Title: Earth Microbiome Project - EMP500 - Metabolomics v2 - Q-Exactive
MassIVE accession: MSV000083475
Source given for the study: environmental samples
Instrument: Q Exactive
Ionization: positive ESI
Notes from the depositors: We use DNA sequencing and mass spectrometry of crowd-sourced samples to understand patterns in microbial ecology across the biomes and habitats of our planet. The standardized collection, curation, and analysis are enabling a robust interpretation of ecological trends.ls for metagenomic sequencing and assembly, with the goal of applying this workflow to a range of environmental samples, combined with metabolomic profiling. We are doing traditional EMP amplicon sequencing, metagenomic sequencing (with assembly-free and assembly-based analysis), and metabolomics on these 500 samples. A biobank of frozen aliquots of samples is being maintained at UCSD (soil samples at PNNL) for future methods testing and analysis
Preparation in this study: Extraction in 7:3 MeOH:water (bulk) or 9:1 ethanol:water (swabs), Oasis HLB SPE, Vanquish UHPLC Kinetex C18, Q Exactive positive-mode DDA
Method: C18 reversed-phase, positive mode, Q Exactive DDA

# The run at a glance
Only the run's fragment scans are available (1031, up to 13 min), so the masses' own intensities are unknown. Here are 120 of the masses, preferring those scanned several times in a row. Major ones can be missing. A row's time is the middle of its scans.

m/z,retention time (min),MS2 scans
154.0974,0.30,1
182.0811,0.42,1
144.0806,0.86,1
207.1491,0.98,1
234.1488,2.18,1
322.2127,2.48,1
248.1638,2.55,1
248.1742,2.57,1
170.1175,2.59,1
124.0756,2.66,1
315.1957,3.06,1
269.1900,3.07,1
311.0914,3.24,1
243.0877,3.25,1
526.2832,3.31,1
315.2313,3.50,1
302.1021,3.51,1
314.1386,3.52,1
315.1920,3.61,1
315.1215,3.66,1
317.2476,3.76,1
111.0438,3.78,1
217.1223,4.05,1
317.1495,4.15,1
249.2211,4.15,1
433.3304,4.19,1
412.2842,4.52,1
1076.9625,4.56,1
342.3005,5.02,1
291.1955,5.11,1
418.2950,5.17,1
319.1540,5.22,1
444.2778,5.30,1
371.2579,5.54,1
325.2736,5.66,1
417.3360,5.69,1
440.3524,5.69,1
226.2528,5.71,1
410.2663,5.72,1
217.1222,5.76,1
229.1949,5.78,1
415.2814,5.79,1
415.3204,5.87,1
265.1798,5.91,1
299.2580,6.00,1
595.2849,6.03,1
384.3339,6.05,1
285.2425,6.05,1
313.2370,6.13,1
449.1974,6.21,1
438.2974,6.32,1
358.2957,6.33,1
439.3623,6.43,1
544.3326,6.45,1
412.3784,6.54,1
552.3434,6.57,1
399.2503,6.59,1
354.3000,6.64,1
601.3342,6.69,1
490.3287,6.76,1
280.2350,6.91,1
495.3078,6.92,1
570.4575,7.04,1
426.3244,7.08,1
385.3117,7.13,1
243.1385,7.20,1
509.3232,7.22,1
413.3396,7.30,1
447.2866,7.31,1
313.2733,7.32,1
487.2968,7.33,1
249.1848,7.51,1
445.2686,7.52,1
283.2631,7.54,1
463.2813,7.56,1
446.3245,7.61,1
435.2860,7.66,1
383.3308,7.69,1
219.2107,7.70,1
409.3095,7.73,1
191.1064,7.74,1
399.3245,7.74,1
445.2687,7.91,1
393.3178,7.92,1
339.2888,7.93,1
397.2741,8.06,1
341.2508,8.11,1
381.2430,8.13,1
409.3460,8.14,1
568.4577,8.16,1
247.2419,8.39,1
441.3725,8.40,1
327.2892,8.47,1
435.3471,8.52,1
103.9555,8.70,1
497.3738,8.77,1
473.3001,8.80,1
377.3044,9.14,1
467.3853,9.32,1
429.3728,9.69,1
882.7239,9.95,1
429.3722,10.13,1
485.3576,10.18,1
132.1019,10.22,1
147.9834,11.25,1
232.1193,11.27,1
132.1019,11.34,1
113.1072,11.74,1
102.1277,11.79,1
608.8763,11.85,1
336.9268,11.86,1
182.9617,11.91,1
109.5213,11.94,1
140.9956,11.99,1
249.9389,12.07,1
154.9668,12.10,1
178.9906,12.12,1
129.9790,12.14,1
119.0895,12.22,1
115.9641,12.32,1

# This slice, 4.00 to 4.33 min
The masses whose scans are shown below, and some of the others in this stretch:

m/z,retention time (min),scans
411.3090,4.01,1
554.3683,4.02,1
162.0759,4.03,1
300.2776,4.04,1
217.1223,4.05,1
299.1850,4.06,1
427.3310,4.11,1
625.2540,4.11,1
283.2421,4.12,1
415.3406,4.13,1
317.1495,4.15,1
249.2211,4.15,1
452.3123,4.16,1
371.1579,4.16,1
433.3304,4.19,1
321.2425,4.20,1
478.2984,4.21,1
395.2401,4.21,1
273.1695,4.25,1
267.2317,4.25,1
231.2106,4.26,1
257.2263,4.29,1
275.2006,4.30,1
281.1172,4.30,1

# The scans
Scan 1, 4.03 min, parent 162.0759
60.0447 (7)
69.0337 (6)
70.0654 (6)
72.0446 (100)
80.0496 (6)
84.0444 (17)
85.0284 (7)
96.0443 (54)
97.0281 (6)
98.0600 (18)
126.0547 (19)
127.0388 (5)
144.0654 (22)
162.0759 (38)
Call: Composition C6H12NO4+; not identified further.
Annotated peaks:
m/z 162.0759 C6H12NO4+ (precursor)
m/z 144.0654 C6H10NO3+ loss of H2O
m/z 127.0388 C6H7O3+ loss of H2O + NH3
m/z 126.0547 C6H8NO2+ loss of 2 H2O
m/z 98.0600 C5H8NO+ loss of CH2O2 + H2O
m/z 97.0281 C5H5O2+
m/z 96.0443 C5H6NO+
m/z 85.0284 C4H5O2+ loss of C2H7NO2
m/z 84.0444 C4H6NO+ loss of C2H6O3
m/z 80.0496 C5H6N+
m/z 72.0446 C3H6NO+ loss of C3H6O3
m/z 70.0654 C4H8N+ loss of C2H4O4
m/z 69.0337 C4H5O+ loss of C2H7NO3
m/z 60.0447 C2H6NO+

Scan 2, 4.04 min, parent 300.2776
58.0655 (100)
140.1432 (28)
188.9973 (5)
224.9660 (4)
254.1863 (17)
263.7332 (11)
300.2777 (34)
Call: Small ions: 58.0655 C3H8N+. Formula: undetermined. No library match.

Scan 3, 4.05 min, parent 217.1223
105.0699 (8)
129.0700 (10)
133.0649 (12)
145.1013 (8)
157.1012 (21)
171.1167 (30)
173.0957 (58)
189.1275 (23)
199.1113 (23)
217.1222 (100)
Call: Composition C14H17O2+; not identified further.
Annotated peaks:
m/z 217.1222 C14H17O2+ (precursor)
m/z 199.1113 C14H15O+ loss of H2O
m/z 189.1275 C13H17O+ loss of CO
m/z 173.0957 C12H13O+ loss of C2H4O
m/z 171.1167 C13H15+ loss of CH2O2
m/z 157.1012 C12H13+ loss of C2H4O2
m/z 145.1013 C11H13+ loss of C3H4O2
m/z 133.0649 C9H9O+ loss of C5H8O
m/z 129.0700 C10H9+ loss of C4H8O2
m/z 105.0699 C8H9+

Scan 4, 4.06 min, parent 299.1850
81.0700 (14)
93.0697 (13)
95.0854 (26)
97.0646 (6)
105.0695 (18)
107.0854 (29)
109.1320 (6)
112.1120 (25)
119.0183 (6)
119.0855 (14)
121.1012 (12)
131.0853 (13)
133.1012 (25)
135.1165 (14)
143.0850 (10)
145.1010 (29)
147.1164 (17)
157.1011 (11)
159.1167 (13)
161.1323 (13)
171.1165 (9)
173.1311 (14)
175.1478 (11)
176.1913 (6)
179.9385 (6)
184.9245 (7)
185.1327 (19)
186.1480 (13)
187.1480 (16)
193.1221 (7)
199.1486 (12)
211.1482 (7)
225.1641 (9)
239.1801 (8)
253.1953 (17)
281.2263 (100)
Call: Composition C16H27O5+; not identified further. Another ion of the same compound would help confirm this.
Annotated peaks:
m/z 199.1486 C15H19+
m/z 193.1221 C12H17O2+
m/z 187.1480 C14H19+
m/z 185.1327 C14H17+
m/z 175.1478 C13H19+
m/z 171.1165 C13H15+
m/z 161.1323 C12H17+
m/z 159.1167 C12H15+
m/z 157.1011 C12H13+
m/z 147.1164 C11H15+
m/z 145.1010 C11H13+
m/z 143.0850 C11H11+
m/z 135.1165 C10H15+
m/z 133.1012 C10H13+
m/z 131.0853 C10H11+
m/z 121.1012 C9H13+
m/z 119.0855 C9H11+
m/z 107.0854 C8H11+
m/z 105.0695 C8H9+
m/z 97.0646 C6H9O+
m/z 95.0854 C7H11+
m/z 93.0697 C7H9+
m/z 81.0700 C6H9+

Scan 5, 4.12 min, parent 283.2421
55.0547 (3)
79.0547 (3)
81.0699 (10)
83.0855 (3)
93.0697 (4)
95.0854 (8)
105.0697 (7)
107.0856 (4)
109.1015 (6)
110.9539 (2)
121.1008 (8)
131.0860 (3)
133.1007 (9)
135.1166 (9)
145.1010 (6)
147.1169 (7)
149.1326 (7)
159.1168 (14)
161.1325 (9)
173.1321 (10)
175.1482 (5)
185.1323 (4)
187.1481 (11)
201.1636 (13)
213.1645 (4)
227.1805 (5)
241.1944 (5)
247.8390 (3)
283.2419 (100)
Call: Composition C21H31+; not identified further.
Annotated peaks:
m/z 283.2419 C21H31+ (precursor)
m/z 241.1944 C18H25+ loss of C3H6
m/z 213.1645 C16H21+ loss of C5H10
m/z 201.1636 C15H21+ loss of C6H10
m/z 187.1481 C14H19+ loss of C7H12
m/z 185.1323 C14H17+ loss of C7H14
m/z 175.1482 C13H19+
m/z 173.1321 C13H17+
m/z 161.1325 C12H17+
m/z 159.1168 C12H15+
m/z 149.1326 C11H17+
m/z 147.1169 C11H15+
m/z 145.1010 C11H13+
m/z 135.1166 C10H15+
m/z 133.1007 C10H13+
m/z 131.0860 C10H11+
m/z 121.1008 C9H13+
m/z 109.1015 C8H13+
m/z 107.0856 C8H11+
m/z 105.0697 C8H9+
m/z 95.0854 C7H11+
m/z 93.0697 C7H9+
m/z 83.0855 C6H11+
m/z 81.0699 C6H9+
m/z 79.0547 C6H7+
m/z 55.0547 C4H7+
Chance of each structure for C21H34O2 [M+H-2H2O]+:
C=CC1CCC2C3C(O)CC4CC(O)CCC4(C)C3CCC12C 16%
C=CC1CCC2C3CCC4CC(O)CCC4(C)C3CC(O)C12C 9%
something else 75%

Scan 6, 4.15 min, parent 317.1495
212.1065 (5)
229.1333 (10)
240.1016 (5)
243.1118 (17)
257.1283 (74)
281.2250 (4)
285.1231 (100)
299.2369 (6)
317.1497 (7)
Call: C17H21N2O4+; most likely C17H20N2O4 as [M+H]+. No structure assigned.
Annotated peaks:
m/z 317.1497 C17H21N2O4+ (precursor)
m/z 285.1231 C16H17N2O3+ loss of CH4O
m/z 257.1283 C15H17N2O2+ loss of C2H4O2
m/z 243.1118 C14H15N2O2+ loss of C3H6O2
m/z 240.1016 C15H14NO2+ loss of C2H7NO2
m/z 229.1333 C14H17N2O+ loss of C3H4O3
m/z 212.1065 C14H14NO+

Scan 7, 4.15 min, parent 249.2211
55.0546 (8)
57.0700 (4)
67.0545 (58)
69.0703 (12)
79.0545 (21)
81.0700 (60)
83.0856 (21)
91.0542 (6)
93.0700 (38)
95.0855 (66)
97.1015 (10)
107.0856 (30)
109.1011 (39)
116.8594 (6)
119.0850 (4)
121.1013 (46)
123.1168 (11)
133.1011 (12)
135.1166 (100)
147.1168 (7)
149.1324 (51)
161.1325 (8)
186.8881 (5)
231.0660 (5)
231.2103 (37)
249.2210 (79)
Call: Composition C17H29O+; not identified further.
Annotated peaks:
m/z 249.2210 C17H29O+ (precursor)
m/z 231.2103 C17H27+ loss of H2O
m/z 161.1325 C12H17+ loss of C5H12O
m/z 149.1324 C11H17+
m/z 147.1168 C11H15+
m/z 135.1166 C10H15+
m/z 133.1011 C10H13+
m/z 123.1168 C9H15+
m/z 121.1013 C9H13+
m/z 119.0850 C9H11+
m/z 109.1011 C8H13+
m/z 107.0856 C8H11+
m/z 97.1015 C7H13+
m/z 95.0855 C7H11+
m/z 93.0700 C7H9+
m/z 91.0542 C7H7+
m/z 83.0856 C6H11+
m/z 81.0700 C6H9+
m/z 79.0545 C6H7+
m/z 69.0703 C5H9+
m/z 67.0545 C5H7+
m/z 57.0700 C4H9+
m/z 55.0546 C4H7+

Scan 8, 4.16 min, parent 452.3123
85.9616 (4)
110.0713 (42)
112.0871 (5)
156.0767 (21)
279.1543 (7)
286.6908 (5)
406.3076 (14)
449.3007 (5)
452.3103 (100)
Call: C24H42N3O5+; most likely C24H41N3O5 as [M+H]+. No structure assigned.
Annotated peaks:
m/z 452.3103 C24H42N3O5+ (precursor)
m/z 406.3076 C23H40N3O3+ loss of CH2O2
m/z 156.0767 C6H10N3O2+
m/z 112.0871 C5H10N3+
m/z 110.0713 C5H8N3+
Chance of each structure for C24H41N3O5 [M+H]+:
O=C(O)CCCCCCCCCCCCCCCCC(=O)NC(Cc1cnc[nH]1)C(=O)O (in silico) 12%
O=C(CCCCCCCC1OC1CCCCCCCCO)NC(Cc1cnc[nH]1)C(=O)O (in silico) 4%
something else 84%

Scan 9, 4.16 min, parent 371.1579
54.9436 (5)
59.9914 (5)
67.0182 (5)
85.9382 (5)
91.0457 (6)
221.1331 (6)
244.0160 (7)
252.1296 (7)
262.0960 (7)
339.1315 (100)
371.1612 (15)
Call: C18H24N2NaO5+; most likely C18H24N2O5 as [M+Na]+. No structure assigned. Another ion of the same compound would help confirm this.
Annotated peaks:
m/z 371.1612 C18H24N2NaO5+ (precursor)
m/z 339.1315 C17H20N2NaO4+ loss of CH4O
m/z 221.1331 C17H17+
m/z 67.0182 C4H3O+

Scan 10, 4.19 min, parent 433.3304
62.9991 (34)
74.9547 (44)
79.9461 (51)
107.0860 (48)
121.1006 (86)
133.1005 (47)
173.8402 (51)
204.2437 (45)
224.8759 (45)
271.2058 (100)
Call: C27H45O4+; most likely C27H44O4 as [M+H]+. No structure assigned.
Annotated peaks:
m/z 271.2058 C19H27O+
m/z 133.1005 C10H13+
m/z 121.1006 C9H13+
m/z 107.0860 C8H11+
Chance of each structure for C27H44O4 [M+H]+:
Gitogenin, CC1CCC2(OC1)OC1CC3C4CCC5CC(O)C(O)CC5(C)C4CCC3(C)C1C2C 41%
5beta-spirostan-1beta,3alpha-diol, CC1CCC2(OC1)OC1CC3C4CCC5CC(O)CC(O)C5(C)C4CCC3(C)C1C2C 5%
Digalogenin, CC1CCC2(OC1)OC1C(O)C3C4CCC5CC(O)CCC5(C)C4CCC3(C)C1C2C 4%
CC1CCC2(OC1)OC1CC3C4CCC5CC(O)CCC5(C)C4C(O)CC3(C)C1C2C 3%
CC1CCC2(OC1)OC1CC3C4CCC5(O)CC(O)CCC5(C)C4CCC3(C)C1C2C 3%
something else 44%

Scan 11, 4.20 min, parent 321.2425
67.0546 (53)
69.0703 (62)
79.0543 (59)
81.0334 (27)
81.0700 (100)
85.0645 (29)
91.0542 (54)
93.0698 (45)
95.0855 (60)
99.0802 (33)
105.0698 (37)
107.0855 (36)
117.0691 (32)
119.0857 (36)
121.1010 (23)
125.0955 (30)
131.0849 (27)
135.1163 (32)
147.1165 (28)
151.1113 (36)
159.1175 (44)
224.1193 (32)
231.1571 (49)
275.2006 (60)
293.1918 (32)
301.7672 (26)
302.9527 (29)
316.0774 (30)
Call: C20H33O3+; most likely C20H32O3 as [M+H]+. No structure assigned.
Annotated peaks:
m/z 275.2006 C18H27O2+ loss of C2H6O
m/z 159.1175 C12H15+
m/z 151.1113 C10H15O+
m/z 147.1165 C11H15+
m/z 135.1163 C10H15+
m/z 131.0849 C10H11+
m/z 125.0955 C8H13O+
m/z 121.1010 C9H13+
m/z 119.0857 C9H11+
m/z 117.0691 C9H9+
m/z 107.0855 C8H11+
m/z 105.0698 C8H9+
m/z 99.0802 C6H11O+
m/z 95.0855 C7H11+
m/z 93.0698 C7H9+
m/z 91.0542 C7H7+
m/z 85.0645 C5H9O+
m/z 81.0700 C6H9+
m/z 81.0334 C5H5O+
m/z 79.0543 C6H7+
m/z 69.0703 C5H9+
m/z 67.0546 C5H7+

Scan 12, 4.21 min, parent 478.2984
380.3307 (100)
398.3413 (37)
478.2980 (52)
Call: Best ion formula, uncertain: C27H44NO4S+.
Annotated peaks:
m/z 478.2980 C27H44NO4S+ (precursor)
m/z 398.3413 C27H44NO+ loss of SO3
m/z 380.3307 C27H42N+ loss of H2O4S

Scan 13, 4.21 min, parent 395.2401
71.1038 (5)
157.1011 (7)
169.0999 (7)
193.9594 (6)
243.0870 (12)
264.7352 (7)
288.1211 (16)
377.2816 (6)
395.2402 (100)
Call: Best ion formula, uncertain: C20H36NaO6+. Another ion of the same compound would help confirm this.

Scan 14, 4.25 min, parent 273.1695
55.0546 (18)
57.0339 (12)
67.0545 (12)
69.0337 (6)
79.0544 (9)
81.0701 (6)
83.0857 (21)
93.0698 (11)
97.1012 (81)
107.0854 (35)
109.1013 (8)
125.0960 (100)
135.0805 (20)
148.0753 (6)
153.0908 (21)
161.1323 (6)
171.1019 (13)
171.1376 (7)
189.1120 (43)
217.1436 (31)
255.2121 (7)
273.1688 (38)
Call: C14H25O5+; most likely C14H24O5 as [M+H]+. No structure assigned.
Annotated peaks:
m/z 273.1688 C14H25O5+ (precursor)
m/z 217.1436 C11H21O4+ loss of C3H4O
m/z 189.1120 C9H17O4+ loss of C5H8O
m/z 171.1376 C10H19O2+
m/z 171.1019 C9H15O3+
m/z 161.1323 C12H17+
m/z 153.0908 C9H13O2+
m/z 135.0805 C9H11O+
m/z 125.0960 C8H13O+
m/z 109.1013 C8H13+
m/z 107.0854 C8H11+
m/z 97.1012 C7H13+
m/z 93.0698 C7H9+
m/z 83.0857 C6H11+
m/z 81.0701 C6H9+
m/z 79.0544 C6H7+
m/z 69.0337 C4H5O+
m/z 67.0545 C5H7+
m/z 57.0339 C3H5O+
m/z 55.0546 C4H7+

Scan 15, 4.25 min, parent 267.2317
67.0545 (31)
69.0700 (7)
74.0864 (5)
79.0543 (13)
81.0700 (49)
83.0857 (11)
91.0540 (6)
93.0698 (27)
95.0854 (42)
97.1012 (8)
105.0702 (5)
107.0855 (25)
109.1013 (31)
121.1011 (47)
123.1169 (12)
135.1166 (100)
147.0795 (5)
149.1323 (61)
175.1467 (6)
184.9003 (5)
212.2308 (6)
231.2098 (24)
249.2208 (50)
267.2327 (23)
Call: Composition C17H31O2+; not identified further.
Annotated peaks:
m/z 267.2327 C17H31O2+ (precursor)
m/z 249.2208 C17H29O+ loss of H2O
m/z 231.2098 C17H27+ loss of 2 H2O
m/z 149.1323 C11H17+
m/z 135.1166 C10H15+
m/z 123.1169 C9H15+
m/z 121.1011 C9H13+
m/z 109.1013 C8H13+
m/z 107.0855 C8H11+
m/z 105.0702 C8H9+
m/z 97.1012 C7H13+
m/z 95.0854 C7H11+
m/z 93.0698 C7H9+
m/z 91.0540 C7H7+
m/z 83.0857 C6H11+
m/z 81.0700 C6H9+
m/z 79.0543 C6H7+
m/z 69.0700 C5H9+
m/z 67.0545 C5H7+

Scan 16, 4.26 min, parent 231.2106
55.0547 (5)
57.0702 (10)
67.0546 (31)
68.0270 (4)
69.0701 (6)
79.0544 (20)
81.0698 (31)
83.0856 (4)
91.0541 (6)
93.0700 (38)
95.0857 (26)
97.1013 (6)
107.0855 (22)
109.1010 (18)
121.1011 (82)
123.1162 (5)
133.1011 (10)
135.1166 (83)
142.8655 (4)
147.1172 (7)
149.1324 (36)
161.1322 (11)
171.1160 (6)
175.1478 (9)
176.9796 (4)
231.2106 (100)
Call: Composition C17H27+; not identified further.
Annotated peaks:
m/z 231.2106 C17H27+ (precursor)
m/z 175.1478 C13H19+ loss of C4H8
m/z 161.1322 C12H17+ loss of C5H10
m/z 149.1324 C11H17+ loss of C6H10
m/z 147.1172 C11H15+ loss of C6H12
m/z 135.1166 C10H15+ loss of C7H12
m/z 133.1011 C10H13+ loss of C7H14
m/z 123.1162 C9H15+
m/z 121.1011 C9H13+
m/z 109.1010 C8H13+
m/z 107.0855 C8H11+
m/z 97.1013 C7H13+
m/z 95.0857 C7H11+
m/z 93.0700 C7H9+
m/z 91.0541 C7H7+
m/z 83.0856 C6H11+
m/z 81.0698 C6H9+
m/z 79.0544 C6H7+
m/z 69.0701 C5H9+
m/z 67.0546 C5H7+
m/z 57.0702 C4H9+
m/z 55.0547 C4H7+

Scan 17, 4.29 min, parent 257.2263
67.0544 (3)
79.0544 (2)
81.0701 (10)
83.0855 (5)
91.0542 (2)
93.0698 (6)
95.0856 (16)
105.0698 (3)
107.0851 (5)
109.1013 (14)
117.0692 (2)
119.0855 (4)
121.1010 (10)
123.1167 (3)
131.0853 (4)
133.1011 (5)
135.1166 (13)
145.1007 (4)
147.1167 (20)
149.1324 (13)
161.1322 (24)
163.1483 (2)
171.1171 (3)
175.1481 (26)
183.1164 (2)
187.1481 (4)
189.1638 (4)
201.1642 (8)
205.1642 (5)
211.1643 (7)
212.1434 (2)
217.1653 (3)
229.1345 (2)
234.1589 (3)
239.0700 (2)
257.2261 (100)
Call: Composition C19H29+; not identified further.
Annotated peaks:
m/z 257.2261 C19H29+ (precursor)
m/z 201.1642 C15H21+ loss of C4H8
m/z 189.1638 C14H21+ loss of C5H8
m/z 187.1481 C14H19+ loss of C5H10
m/z 175.1481 C13H19+ loss of C6H10
m/z 171.1171 C13H15+ loss of C6H14
m/z 163.1483 C12H19+ loss of C7H10
m/z 161.1322 C12H17+ loss of C7H12
m/z 149.1324 C11H17+
m/z 147.1167 C11H15+
m/z 145.1007 C11H13+
m/z 135.1166 C10H15+
m/z 133.1011 C10H13+
m/z 131.0853 C10H11+
m/z 123.1167 C9H15+
m/z 121.1010 C9H13+
m/z 119.0855 C9H11+
m/z 117.0692 C9H9+
m/z 109.1013 C8H13+
m/z 107.0851 C8H11+
m/z 105.0698 C8H9+
m/z 95.0856 C7H11+
m/z 93.0698 C7H9+
m/z 91.0542 C7H7+
m/z 83.0855 C6H11+
m/z 81.0701 C6H9+
m/z 79.0544 C6H7+
m/z 67.0544 C5H7+
Chance of each structure:
Androstane-3,17-diol, CC12CCC3C(CCC4CC(O)CCC43C)C1CCC2O as [M+H-2H2O]+ 12%
CC12CCCC1C1CC=C3CC(O)CCC3(C)C1CC2 as [M+H-H2O]+ 9%
CC12CCCC=C1CCC1C2CCC2(C)C(O)CCC12 as [M+H-H2O]+ 9%
something else 70%

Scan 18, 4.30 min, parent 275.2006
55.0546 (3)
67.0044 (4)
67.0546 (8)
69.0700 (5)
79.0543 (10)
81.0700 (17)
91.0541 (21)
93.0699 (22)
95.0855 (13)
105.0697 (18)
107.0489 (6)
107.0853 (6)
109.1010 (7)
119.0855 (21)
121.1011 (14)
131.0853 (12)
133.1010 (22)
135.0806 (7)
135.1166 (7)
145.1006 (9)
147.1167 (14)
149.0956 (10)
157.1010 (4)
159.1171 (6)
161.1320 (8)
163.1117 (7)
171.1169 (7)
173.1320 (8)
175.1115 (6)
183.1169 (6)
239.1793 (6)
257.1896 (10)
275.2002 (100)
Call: Composition C18H27O2+; not identified further.
Annotated peaks:
m/z 275.2002 C18H27O2+ (precursor)
m/z 257.1896 C18H25O+ loss of H2O
m/z 239.1793 C18H23+ loss of 2 H2O
m/z 175.1115 C12H15O+
m/z 173.1320 C13H17+
m/z 171.1169 C13H15+
m/z 163.1117 C11H15O+
m/z 161.1320 C12H17+
m/z 159.1171 C12H15+
m/z 157.1010 C12H13+
m/z 149.0956 C10H13O+
m/z 147.1167 C11H15+
m/z 145.1006 C11H13+
m/z 135.1166 C10H15+
m/z 135.0806 C9H11O+
m/z 133.1010 C10H13+
m/z 131.0853 C10H11+
m/z 121.1011 C9H13+
m/z 119.0855 C9H11+
m/z 109.1010 C8H13+
m/z 107.0853 C8H11+
m/z 107.0489 C7H7O+
m/z 105.0697 C8H9+
m/z 95.0855 C7H11+
m/z 93.0699 C7H9+
m/z 91.0541 C7H7+
m/z 81.0700 C6H9+
m/z 79.0543 C6H7+
m/z 69.0700 C5H9+
m/z 67.0546 C5H7+
m/z 55.0546 C4H7+

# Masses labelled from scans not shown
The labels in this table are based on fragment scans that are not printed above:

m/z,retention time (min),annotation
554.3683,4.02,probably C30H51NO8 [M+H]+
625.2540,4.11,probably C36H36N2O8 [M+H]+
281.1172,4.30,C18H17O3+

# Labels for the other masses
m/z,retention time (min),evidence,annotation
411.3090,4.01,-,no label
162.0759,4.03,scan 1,C6H12NO4+
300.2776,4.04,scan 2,no label
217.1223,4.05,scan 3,C14H17O2+
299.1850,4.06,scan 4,probably C16H27O5+
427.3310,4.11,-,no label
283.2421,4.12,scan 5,C21H31+
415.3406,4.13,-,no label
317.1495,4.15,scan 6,probably C17H20N2O4 [M+H]+
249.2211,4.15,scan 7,C17H29O+
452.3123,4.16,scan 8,probably C24H41N3O5 [M+H]+
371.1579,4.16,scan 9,probably C18H24N2O5 [M+Na]+
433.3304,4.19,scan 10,probably C27H44O4 [M+H]+
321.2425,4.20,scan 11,probably C20H32O3 [M+H]+
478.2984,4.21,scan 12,tentatively C27H44NO4S+
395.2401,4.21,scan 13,tentatively C20H36NaO6+
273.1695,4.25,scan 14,probably C14H24O5 [M+H]+
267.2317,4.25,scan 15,C17H31O2+
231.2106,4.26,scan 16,C17H27+
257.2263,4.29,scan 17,C19H29+
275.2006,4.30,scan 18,C18H27O2+